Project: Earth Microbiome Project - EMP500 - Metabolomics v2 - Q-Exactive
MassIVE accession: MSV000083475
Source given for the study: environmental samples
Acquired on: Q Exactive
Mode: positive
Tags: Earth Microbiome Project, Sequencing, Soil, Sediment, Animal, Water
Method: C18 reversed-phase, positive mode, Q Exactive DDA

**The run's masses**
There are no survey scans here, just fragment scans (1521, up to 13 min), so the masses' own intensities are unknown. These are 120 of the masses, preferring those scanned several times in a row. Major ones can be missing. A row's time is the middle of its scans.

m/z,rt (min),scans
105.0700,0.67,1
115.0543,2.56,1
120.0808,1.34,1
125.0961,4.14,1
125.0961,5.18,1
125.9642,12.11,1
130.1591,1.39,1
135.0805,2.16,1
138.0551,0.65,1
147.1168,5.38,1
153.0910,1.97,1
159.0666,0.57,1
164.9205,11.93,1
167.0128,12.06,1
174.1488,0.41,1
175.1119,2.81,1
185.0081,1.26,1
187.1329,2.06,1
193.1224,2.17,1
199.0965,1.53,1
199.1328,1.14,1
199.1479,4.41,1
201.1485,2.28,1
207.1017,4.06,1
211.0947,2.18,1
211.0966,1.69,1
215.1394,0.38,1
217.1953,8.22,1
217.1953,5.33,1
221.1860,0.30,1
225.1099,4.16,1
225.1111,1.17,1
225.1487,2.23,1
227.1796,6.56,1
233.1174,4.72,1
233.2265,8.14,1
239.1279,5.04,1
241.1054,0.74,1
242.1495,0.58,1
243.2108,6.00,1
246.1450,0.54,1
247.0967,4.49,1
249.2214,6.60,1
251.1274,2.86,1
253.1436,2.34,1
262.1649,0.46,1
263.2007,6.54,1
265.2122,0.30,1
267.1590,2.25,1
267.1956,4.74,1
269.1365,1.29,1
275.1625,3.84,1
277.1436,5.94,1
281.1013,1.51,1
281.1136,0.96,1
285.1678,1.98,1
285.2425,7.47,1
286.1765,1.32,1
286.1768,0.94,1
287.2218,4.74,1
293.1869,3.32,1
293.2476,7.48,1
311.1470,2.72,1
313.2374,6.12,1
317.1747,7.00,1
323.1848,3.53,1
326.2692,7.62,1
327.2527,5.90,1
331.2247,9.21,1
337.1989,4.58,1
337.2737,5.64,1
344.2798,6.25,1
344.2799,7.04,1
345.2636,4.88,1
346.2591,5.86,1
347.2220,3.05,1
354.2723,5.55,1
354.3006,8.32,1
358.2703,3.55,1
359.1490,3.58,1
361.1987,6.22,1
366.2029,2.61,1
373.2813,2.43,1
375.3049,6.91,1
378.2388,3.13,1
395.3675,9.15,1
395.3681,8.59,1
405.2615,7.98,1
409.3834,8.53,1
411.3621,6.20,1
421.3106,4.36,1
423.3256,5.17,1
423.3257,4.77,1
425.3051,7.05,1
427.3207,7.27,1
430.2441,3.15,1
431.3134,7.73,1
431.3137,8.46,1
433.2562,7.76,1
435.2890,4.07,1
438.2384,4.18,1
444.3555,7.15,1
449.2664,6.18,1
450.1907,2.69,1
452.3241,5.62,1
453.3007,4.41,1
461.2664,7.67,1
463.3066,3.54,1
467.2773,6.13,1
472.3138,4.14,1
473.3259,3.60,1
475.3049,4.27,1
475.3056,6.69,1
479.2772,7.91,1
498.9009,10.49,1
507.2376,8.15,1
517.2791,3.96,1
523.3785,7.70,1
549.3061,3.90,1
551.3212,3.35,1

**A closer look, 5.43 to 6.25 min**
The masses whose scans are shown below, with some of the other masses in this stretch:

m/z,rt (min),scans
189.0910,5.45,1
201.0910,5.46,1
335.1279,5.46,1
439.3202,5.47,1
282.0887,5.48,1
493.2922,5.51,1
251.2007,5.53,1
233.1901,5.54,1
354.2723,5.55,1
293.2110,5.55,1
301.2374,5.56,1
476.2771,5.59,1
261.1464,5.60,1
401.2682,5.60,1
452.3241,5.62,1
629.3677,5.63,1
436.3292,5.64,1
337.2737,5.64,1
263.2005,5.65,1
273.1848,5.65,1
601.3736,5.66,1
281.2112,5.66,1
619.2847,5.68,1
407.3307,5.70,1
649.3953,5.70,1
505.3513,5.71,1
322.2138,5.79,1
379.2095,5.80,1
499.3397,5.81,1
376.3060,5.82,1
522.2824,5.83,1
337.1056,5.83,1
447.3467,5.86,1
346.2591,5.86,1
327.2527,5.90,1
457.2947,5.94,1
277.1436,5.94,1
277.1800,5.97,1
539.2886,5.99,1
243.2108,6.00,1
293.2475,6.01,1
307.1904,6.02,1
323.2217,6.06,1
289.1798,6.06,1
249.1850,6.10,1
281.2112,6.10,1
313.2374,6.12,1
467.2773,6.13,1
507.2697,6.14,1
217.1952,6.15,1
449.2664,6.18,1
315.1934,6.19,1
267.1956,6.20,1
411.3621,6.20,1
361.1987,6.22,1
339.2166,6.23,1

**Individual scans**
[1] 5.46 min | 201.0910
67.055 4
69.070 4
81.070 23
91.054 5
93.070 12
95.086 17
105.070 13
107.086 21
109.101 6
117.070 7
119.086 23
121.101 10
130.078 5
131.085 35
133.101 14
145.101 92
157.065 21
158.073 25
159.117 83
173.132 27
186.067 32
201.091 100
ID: The ion is C13H13O2+. Estimated probability 1.00.
Peaks:
67.055: C5H7+
69.070: C5H9+
81.070: C6H9+
91.054: C7H7+
93.070: C7H9+
105.070: C8H9+ (loss of C5H4O2)
117.070: C9H9+ (loss of C4H4O2)
119.086: C9H11+ (loss of C4H2O2)
157.065: C11H9O+ (loss of C2H4O)
158.073: C11H10O+•
186.067: C12H10O2+•
201.091: precursor

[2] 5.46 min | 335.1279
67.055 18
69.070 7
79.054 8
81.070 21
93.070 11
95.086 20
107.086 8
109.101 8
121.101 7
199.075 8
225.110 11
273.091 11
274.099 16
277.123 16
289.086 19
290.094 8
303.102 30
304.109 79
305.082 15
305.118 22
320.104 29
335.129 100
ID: The ion is C21H19O4+. Estimated probability 0.99.
Peaks:
67.055: C5H7+
69.070: C5H9+
79.054: C6H7+
81.070: C6H9+
93.070: C7H9+
95.086: C7H11+
107.086: C8H11+
199.075: C13H11O2+
273.091: C19H13O2+ (loss of C2H6O2)
274.099: C19H14O2+•
277.123: C19H17O2+ (loss of C2H2O2)
289.086: C19H13O3+ (loss of C2H6O)
303.102: C20H15O3+ (loss of CH4O)
304.109: C20H16O3+•
305.082: C19H13O4+ (loss of C2H6)
305.118: C20H17O3+ (loss of CH2O)
320.104: C20H16O4+•
335.129: precursor

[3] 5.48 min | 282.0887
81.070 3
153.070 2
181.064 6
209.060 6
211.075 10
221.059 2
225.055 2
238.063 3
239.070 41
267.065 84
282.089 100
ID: Formula candidates: C14H17ClNO3+, score 0.09. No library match.

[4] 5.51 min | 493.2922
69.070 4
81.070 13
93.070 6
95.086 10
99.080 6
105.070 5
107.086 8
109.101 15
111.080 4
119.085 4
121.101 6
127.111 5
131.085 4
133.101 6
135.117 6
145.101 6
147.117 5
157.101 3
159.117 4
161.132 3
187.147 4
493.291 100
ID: Best ion formula, uncertain: C29H42NaO5+. This ion alone may not settle the call. Estimated probability 0.76.
Peaks:
69.070: C5H9+
81.070: C6H9+
93.070: C7H9+
95.086: C7H11+
99.080: C6H11O+
105.070: C8H9+
107.086: C8H11+
109.101: C8H13+
111.080: C7H11O+
119.085: C9H11+
127.111: C8H15O+
157.101: C12H13+
187.147: C14H19+
493.291: precursor

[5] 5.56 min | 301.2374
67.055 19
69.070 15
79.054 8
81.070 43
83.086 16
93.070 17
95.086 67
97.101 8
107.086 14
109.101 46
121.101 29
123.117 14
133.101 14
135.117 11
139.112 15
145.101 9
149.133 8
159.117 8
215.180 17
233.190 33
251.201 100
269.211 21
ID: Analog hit: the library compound | O=C(O)CCCCCCCCCCC(=O)CCCCC(=O)O | [M+H]+ | delta -13.9793 | +H2 -O. Ion C17H33O4+, neutral C17H32O4. Suggests a carbonyl reduced to CH2. The link is tentative.
Peaks:
67.055: C5H7+
69.070: C5H9+
79.054: C6H7+
81.070: C6H9+
83.086: C6H11+
93.070: C7H9+
95.086: C7H11+
97.101: C7H13+
107.086: C8H11+
109.101: C8H13+
123.117: C9H15+
149.133: C11H17+
215.180: C16H23+
233.190: C16H25O+
251.201: C16H27O2+

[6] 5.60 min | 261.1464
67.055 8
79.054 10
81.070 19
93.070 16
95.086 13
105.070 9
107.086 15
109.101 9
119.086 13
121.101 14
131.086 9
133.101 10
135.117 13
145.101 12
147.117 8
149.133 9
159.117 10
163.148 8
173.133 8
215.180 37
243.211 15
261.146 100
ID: Best ion formula, uncertain: C14H22NaO3+. Estimated probability 0.54.
Peaks:
67.055: C5H7+
79.054: C6H7+
81.070: C6H9+
93.070: C7H9+
95.086: C7H11+
105.070: C8H9+
107.086: C8H11+
109.101: C8H13+
119.086: C9H11+
149.133: C11H17+
163.148: C12H19+ (loss of C2H3NaO3)
261.146: precursor

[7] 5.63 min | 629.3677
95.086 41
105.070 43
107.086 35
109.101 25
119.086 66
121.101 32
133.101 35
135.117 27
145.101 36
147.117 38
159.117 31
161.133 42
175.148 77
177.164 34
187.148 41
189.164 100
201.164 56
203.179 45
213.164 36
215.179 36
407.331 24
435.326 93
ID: By mass alone: 119.086 C9H11+, 109.101 C8H13+, 107.086 C8H11+, 105.070 C8H9+, 95.086 C7H11+. Formula candidates: C36H53O9+, score 0.34. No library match.

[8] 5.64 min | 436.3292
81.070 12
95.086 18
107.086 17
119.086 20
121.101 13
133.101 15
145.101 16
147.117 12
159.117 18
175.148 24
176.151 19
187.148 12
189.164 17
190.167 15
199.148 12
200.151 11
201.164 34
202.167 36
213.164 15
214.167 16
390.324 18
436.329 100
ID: Best ion formula, uncertain: C30H43O2+. What was isolated is the M+1 isotope of that ion. Estimated probability 0.89.

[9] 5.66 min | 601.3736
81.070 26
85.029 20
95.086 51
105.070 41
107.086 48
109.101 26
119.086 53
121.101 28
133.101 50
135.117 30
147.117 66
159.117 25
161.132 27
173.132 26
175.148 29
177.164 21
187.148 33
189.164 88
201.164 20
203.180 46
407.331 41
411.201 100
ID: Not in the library, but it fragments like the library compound (CC(=O)OCC1(C)C(OC(C)=O)CCC2(C)CC3CCC4=C(CC(=O)C5C4(C)CCC(OC(C)=O)C5(C)C)CC3(C)CC21) offset by +1.9793 = +O -CH2. So [M+H]+ of C35H52O8. The link is tentative.
Peaks:
81.070: C6H9+
85.029: C4H5O2+
95.086: C7H11+
105.070: C8H9+
107.086: C8H11+
109.101: C8H13+
119.086: C9H11+
175.148: C13H19+
177.164: C13H21+
187.148: C14H19+
189.164: C14H21+
201.164: C15H21+
203.180: C15H23+
407.331: C29H43O+

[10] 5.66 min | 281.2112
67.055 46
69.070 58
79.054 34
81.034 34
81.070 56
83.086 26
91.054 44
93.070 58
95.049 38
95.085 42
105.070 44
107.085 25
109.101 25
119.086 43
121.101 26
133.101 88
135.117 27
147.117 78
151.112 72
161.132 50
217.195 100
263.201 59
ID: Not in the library, but it fragments like FA 18:3;O offset by -14.0157 = -CH2. Formula C17H28O3, [M+H]+. Likely change: one CH2 fewer (demethylated form or lower homolog). The link is tentative.
Peaks:
67.055: C5H7+
69.070: C5H9+
79.054: C6H7+
81.034: C5H5O+
81.070: C6H9+
83.086: C6H11+
91.054: C7H7+
93.070: C7H9+
95.049: C6H7O+
95.085: C7H11+
105.070: C8H9+
107.085: C8H11+
109.101: C8H13+
119.086: C9H11+
151.112: C10H15O+
263.201: C17H27O2+ (loss of H2O)

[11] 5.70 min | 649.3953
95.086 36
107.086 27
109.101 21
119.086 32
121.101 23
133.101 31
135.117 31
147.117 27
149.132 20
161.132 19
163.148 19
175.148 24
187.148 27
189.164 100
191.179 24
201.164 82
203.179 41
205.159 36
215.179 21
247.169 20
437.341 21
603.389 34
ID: [M+H]+ of C36H56O10; probably CC1(C)CCC2(C(=O)O)CCC3(C)C(=CCC4C5(C)CCC(OC6OC(C(=O)O)C(O)C(O)C6O)C(C)(CO)C5CCC43C)C2C1 or a near isomer. Estimated probability 0.81.
Peaks:
95.086: C7H11+
107.086: C8H11+
109.101: C8H13+
119.086: C9H11+
149.132: C11H17+
163.148: C12H19+
175.148: C13H19+
187.148: C14H19+
189.164: C14H21+
191.179: C14H23+
201.164: C15H21+
203.179: C15H23+
205.159: C14H21O+
215.179: C16H23+
247.169: C16H23O2+
437.341: C30H45O2+
603.389: C35H55O8+ (loss of CH2O2)
Candidates for C36H56O10 [M+H]+, with the chance of each:
CC1(C)CCC2(C(=O)O)CCC3(C)C(=CCC4C5(C)CCC(OC6OC(C(=O)O)C(O)C(O)C6O)C(C)(CO)C5CCC43C)C2C1: 0.15
other: 0.85

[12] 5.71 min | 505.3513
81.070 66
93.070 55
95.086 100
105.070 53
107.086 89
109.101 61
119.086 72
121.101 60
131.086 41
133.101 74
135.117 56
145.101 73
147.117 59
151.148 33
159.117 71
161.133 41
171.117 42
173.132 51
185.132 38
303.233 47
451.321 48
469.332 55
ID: C30H49O6+; most likely C30H48O6 as [M+H]+. No structure assigned. Estimated probability 0.94. Likely class: Prenol lipids.
Peaks:
81.070: C6H9+
93.070: C7H9+
95.086: C7H11+
105.070: C8H9+
107.086: C8H11+
109.101: C8H13+
119.086: C9H11+
151.148: C11H19+
171.117: C13H15+
185.132: C14H17+
303.233: C20H31O2+
451.321: C30H43O3+ (loss of 3 H2O)
469.332: C30H45O4+ (loss of 2 H2O)
Candidates for C30H48O6 [M+H]+, with the chance of each:
Myrianthic acid, CC1CCC2(C(=O)O)CCC3(C)C(=CCC4C5(C)CC(O)C(O)C(C)(CO)C5CCC43C)C2C1(C)O: 0.06
CC1(C)CCC23C(=O)OC4(CCC5C6(C)CC(O)C(O)C(C)(CO)C6CCC5(C)C4(C)CC2O)C3C1: 0.05
other: 0.89

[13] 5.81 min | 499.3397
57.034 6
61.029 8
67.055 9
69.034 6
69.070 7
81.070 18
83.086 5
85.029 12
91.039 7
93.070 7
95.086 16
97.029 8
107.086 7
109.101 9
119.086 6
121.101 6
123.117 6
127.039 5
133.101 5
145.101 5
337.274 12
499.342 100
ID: By mass alone: 127.039 C6H7O3+, 123.117 C9H15+, 119.086 C9H11+, 109.101 C8H13+, 107.086 C8H11+, 97.029 C5H5O2+, 95.086 C7H11+, 93.070 C7H9+, 91.039 C3H7O3+, 85.029 C4H5O2+, 83.086 C6H11+, 81.070 C6H9+, 69.070 C5H9+, 69.034 C4H5O+, 67.055 C5H7+, 61.029 C2H5O2+. Formula candidates: C29H48NaO5+, score 0.25. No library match.

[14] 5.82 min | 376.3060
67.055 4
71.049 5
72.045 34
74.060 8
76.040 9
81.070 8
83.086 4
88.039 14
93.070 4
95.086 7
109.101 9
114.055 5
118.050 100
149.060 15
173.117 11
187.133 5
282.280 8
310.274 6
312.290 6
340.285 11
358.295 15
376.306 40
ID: The ion is C20H42NO5+. Estimated probability 1.00. Likely class: Carboxylic acids and derivatives.
Peaks:
67.055: C5H7+
71.049: C4H7O+
72.045: C3H6NO+
74.060: C3H8NO+
76.040: C2H6NO2+
81.070: C6H9+
83.086: C6H11+
88.039: C3H6NO2+
93.070: C7H9+
95.086: C7H11+
109.101: C8H13+
114.055: C5H8NO2+
118.050: C4H8NO3+
149.060: C9H9O2+
187.133: C10H19O3+
282.280: C18H36NO+ (loss of C2H6O4)
310.274: C19H36NO2+
312.290: C19H38NO2+ (loss of CH2O2 + H2O)
340.285: C20H38NO3+ (loss of 2 H2O)
358.295: C20H40NO4+ (loss of H2O)
376.306: precursor

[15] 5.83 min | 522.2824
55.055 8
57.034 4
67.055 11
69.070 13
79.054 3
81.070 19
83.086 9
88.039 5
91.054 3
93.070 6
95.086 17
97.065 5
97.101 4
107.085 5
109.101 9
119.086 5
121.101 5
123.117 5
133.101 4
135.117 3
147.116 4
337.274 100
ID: The ion is C24H45NO9P+. Estimated probability 0.99. Likely class: Glycerophospholipids.
Peaks:
55.055: C4H7+
57.034: C3H5O+
67.055: C5H7+
69.070: C5H9+
81.070: C6H9+
83.086: C6H11+
88.039: C3H6NO2+
93.070: C7H9+
95.086: C7H11+
97.065: C6H9O+
97.101: C7H13+
107.085: C8H11+
109.101: C8H13+
119.086: C9H11+
123.117: C9H15+
337.274: C21H37O3+

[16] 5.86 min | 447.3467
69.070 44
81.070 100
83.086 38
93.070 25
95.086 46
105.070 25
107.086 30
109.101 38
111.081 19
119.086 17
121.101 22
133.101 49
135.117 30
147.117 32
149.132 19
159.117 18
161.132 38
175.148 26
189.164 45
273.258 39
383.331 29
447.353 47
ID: The ion is C28H47O4+. Estimated probability 1.00.
Peaks:
69.070: C5H9+
81.070: C6H9+
83.086: C6H11+
93.070: C7H9+
95.086: C7H11+
105.070: C8H9+
107.086: C8H11+
109.101: C8H13+
111.081: C7H11O+
119.086: C9H11+
149.132: C11H17+
175.148: C13H19+
189.164: C14H21+
273.258: C20H33+
383.331: C27H43O+ (loss of CH2O2 + H2O)

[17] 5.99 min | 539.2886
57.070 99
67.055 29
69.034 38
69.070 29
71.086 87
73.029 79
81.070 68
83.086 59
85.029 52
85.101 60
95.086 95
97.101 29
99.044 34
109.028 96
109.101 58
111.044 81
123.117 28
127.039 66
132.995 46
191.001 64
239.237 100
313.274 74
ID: Best ion formula, uncertain: C25H47O10S+. This ion alone may not settle the call. Estimated probability 0.81.
Peaks:
57.070: C4H9+
67.055: C5H7+
69.034: C4H5O+
69.070: C5H9+
71.086: C5H11+
73.029: C3H5O2+
81.070: C6H9+
83.086: C6H11+
85.029: C4H5O2+
85.101: C6H13+
95.086: C7H11+
97.101: C7H13+
99.044: C5H7O2+
109.028: C6H5O2+
109.101: C8H13+
111.044: C6H7O2+
123.117: C9H15+
127.039: C6H7O3+
132.995: C4H5O3S+
191.001: C6H7O5S+
239.237: C16H31O+
313.274: C19H37O3+

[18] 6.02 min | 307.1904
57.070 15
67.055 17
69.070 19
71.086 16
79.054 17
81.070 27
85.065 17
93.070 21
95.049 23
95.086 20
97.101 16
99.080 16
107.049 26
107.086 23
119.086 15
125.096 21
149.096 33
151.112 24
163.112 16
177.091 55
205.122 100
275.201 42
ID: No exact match. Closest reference: FA 18:3;O2 ([M+H-H2O]+ 293.2111), shifted by +13.9793 (+O -H2). That gives C18H27O4+. The link is tentative.
Peaks:
67.055: C5H7+
69.070: C5H9+
71.086: C5H11+
79.054: C6H7+
81.070: C6H9+
85.065: C5H9O+
93.070: C7H9+
95.049: C6H7O+
95.086: C7H11+
97.101: C7H13+
99.080: C6H11O+
107.049: C7H7O+
107.086: C8H11+
119.086: C9H11+
125.096: C8H13O+
149.096: C10H13O+
163.112: C11H15O+
177.091: C11H13O2+
205.122: C13H17O2+

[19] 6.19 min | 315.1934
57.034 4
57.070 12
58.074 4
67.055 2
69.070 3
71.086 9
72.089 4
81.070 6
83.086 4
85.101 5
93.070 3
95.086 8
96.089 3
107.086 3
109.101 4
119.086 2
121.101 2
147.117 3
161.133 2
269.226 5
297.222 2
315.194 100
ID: The ion is C18H28NaO3+. This ion alone may not settle the call. Estimated probability 0.95.
Peaks:
57.034: C3H5O+
57.070: C4H9+
67.055: C5H7+
69.070: C5H9+
71.086: C5H11+
81.070: C6H9+
83.086: C6H11+
85.101: C6H13+
93.070: C7H9+
95.086: C7H11+
107.086: C8H11+
109.101: C8H13+
119.086: C9H11+
315.194: precursor

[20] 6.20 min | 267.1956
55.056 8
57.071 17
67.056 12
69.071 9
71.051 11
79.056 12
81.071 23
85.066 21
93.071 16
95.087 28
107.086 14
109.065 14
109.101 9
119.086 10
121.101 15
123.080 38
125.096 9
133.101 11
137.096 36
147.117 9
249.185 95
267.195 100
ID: C16H27O3+; most likely C16H26O3 as [M+H]+. No structure assigned. Estimated probability 0.81.
Peaks:
107.086: C8H11+
109.065: C7H9O+
109.101: C8H13+
119.086: C9H11+
123.080: C8H11O+
125.096: C8H13O+
137.096: C9H13O+
249.185: C16H25O2+ (loss of H2O)
267.195: precursor
Candidates for C16H26O3 [M+H]+, with the chance of each:
9-(5-propylfuran-2-yl)nonanoic acid, CCCc1ccc(CCCCCCCCC(=O)O)o1: 0.24
5-Butyl-2-furanoctanoic acid, CCCCc1ccc(CCCCCCCC(=O)O)o1: 0.13
other: 0.63

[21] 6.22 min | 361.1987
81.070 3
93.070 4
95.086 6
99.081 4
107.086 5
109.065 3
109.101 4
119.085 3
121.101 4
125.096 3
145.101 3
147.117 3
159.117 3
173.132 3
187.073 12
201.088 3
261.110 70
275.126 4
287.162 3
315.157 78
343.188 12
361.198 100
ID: C19H30NaO5+; most likely C19H30O5 as [M+Na]+. No structure assigned. Estimated probability 0.93.
Peaks:
81.070: C6H9+
93.070: C7H9+
95.086: C7H11+
99.081: C6H11O+
107.086: C8H11+
109.101: C8H13+
187.073: C10H12NaO2+
261.110: C13H18NaO4+
275.126: C14H20NaO4+ (loss of C5H10O)
315.157: C17H24NaO4+ (loss of C2H6O)
343.188: C19H28NaO4+ (loss of H2O)
361.198: precursor

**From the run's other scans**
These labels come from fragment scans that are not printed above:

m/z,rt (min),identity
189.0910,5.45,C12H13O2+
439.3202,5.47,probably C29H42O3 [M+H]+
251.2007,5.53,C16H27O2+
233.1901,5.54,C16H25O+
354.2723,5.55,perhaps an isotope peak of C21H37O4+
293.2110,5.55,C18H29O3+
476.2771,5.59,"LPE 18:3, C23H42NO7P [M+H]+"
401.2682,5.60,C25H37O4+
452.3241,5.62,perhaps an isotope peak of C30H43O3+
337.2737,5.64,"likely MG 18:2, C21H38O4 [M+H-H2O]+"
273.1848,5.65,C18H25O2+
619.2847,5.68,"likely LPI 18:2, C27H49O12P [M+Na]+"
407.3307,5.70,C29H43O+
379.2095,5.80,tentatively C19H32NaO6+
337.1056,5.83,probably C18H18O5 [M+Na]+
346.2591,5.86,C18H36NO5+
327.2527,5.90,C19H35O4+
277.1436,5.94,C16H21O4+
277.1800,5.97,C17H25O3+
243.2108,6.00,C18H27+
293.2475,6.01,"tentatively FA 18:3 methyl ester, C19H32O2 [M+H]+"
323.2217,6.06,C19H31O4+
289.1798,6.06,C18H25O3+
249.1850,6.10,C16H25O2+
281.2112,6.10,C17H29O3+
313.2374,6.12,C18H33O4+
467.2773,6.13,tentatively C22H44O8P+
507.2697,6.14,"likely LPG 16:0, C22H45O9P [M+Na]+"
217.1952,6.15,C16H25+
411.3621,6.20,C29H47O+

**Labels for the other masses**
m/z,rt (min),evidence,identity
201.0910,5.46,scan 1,C13H13O2+
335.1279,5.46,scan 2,C21H19O4+
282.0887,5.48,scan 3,no label
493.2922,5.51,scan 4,tentatively C29H42NaO5+
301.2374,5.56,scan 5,probably C17H32O4 [M+H]+
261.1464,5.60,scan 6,tentatively C14H22NaO3+
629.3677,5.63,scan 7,no label
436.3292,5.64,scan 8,perhaps an isotope peak of C30H43O2+
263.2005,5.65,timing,probably [M+H-H2O]+ of the molecule that gives 281.2112 (C17H28O3)
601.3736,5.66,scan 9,probably C35H52O8 [M+H]+
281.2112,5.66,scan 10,probably C17H28O3 [M+H]+
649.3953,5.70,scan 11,"likely CC1(C)CCC2(C(=O)O)CCC3(C)C(=CCC4C5(C)CCC(OC6OC(C(=O)O)C(O)C(O)C6O)C(C)(CO)C5CCC43C)C2C1 or an isomer, C36H56O10 [M+H]+"
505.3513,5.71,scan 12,probably C30H48O6 [M+H]+
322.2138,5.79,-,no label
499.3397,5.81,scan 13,no label
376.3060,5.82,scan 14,C20H42NO5+
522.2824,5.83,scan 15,C24H45NO9P+
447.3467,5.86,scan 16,C28H47O4+
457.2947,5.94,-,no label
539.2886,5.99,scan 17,tentatively C25H47O10S+
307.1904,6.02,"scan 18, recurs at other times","C18H27O4+ (perhaps background, or a peak's tail)"
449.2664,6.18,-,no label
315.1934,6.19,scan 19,probably C18H28NaO3+
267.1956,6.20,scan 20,probably C16H26O3 [M+H]+
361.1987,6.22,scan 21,probably C19H30O5 [M+Na]+
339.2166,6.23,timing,probably [M+H]+ of the molecule that gives 361.1987 (C19H30O5)

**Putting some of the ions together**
- At 5.66 min, 2 masses probably come from one molecule, C17H28O3: 281.2112 [M+H]+ and 263.2005 [M+H-H2O]+.
- At 6.22 min, 2 masses probably come from one molecule, C19H30O5: 361.1987 [M+Na]+ and 339.2166 [M+H]+.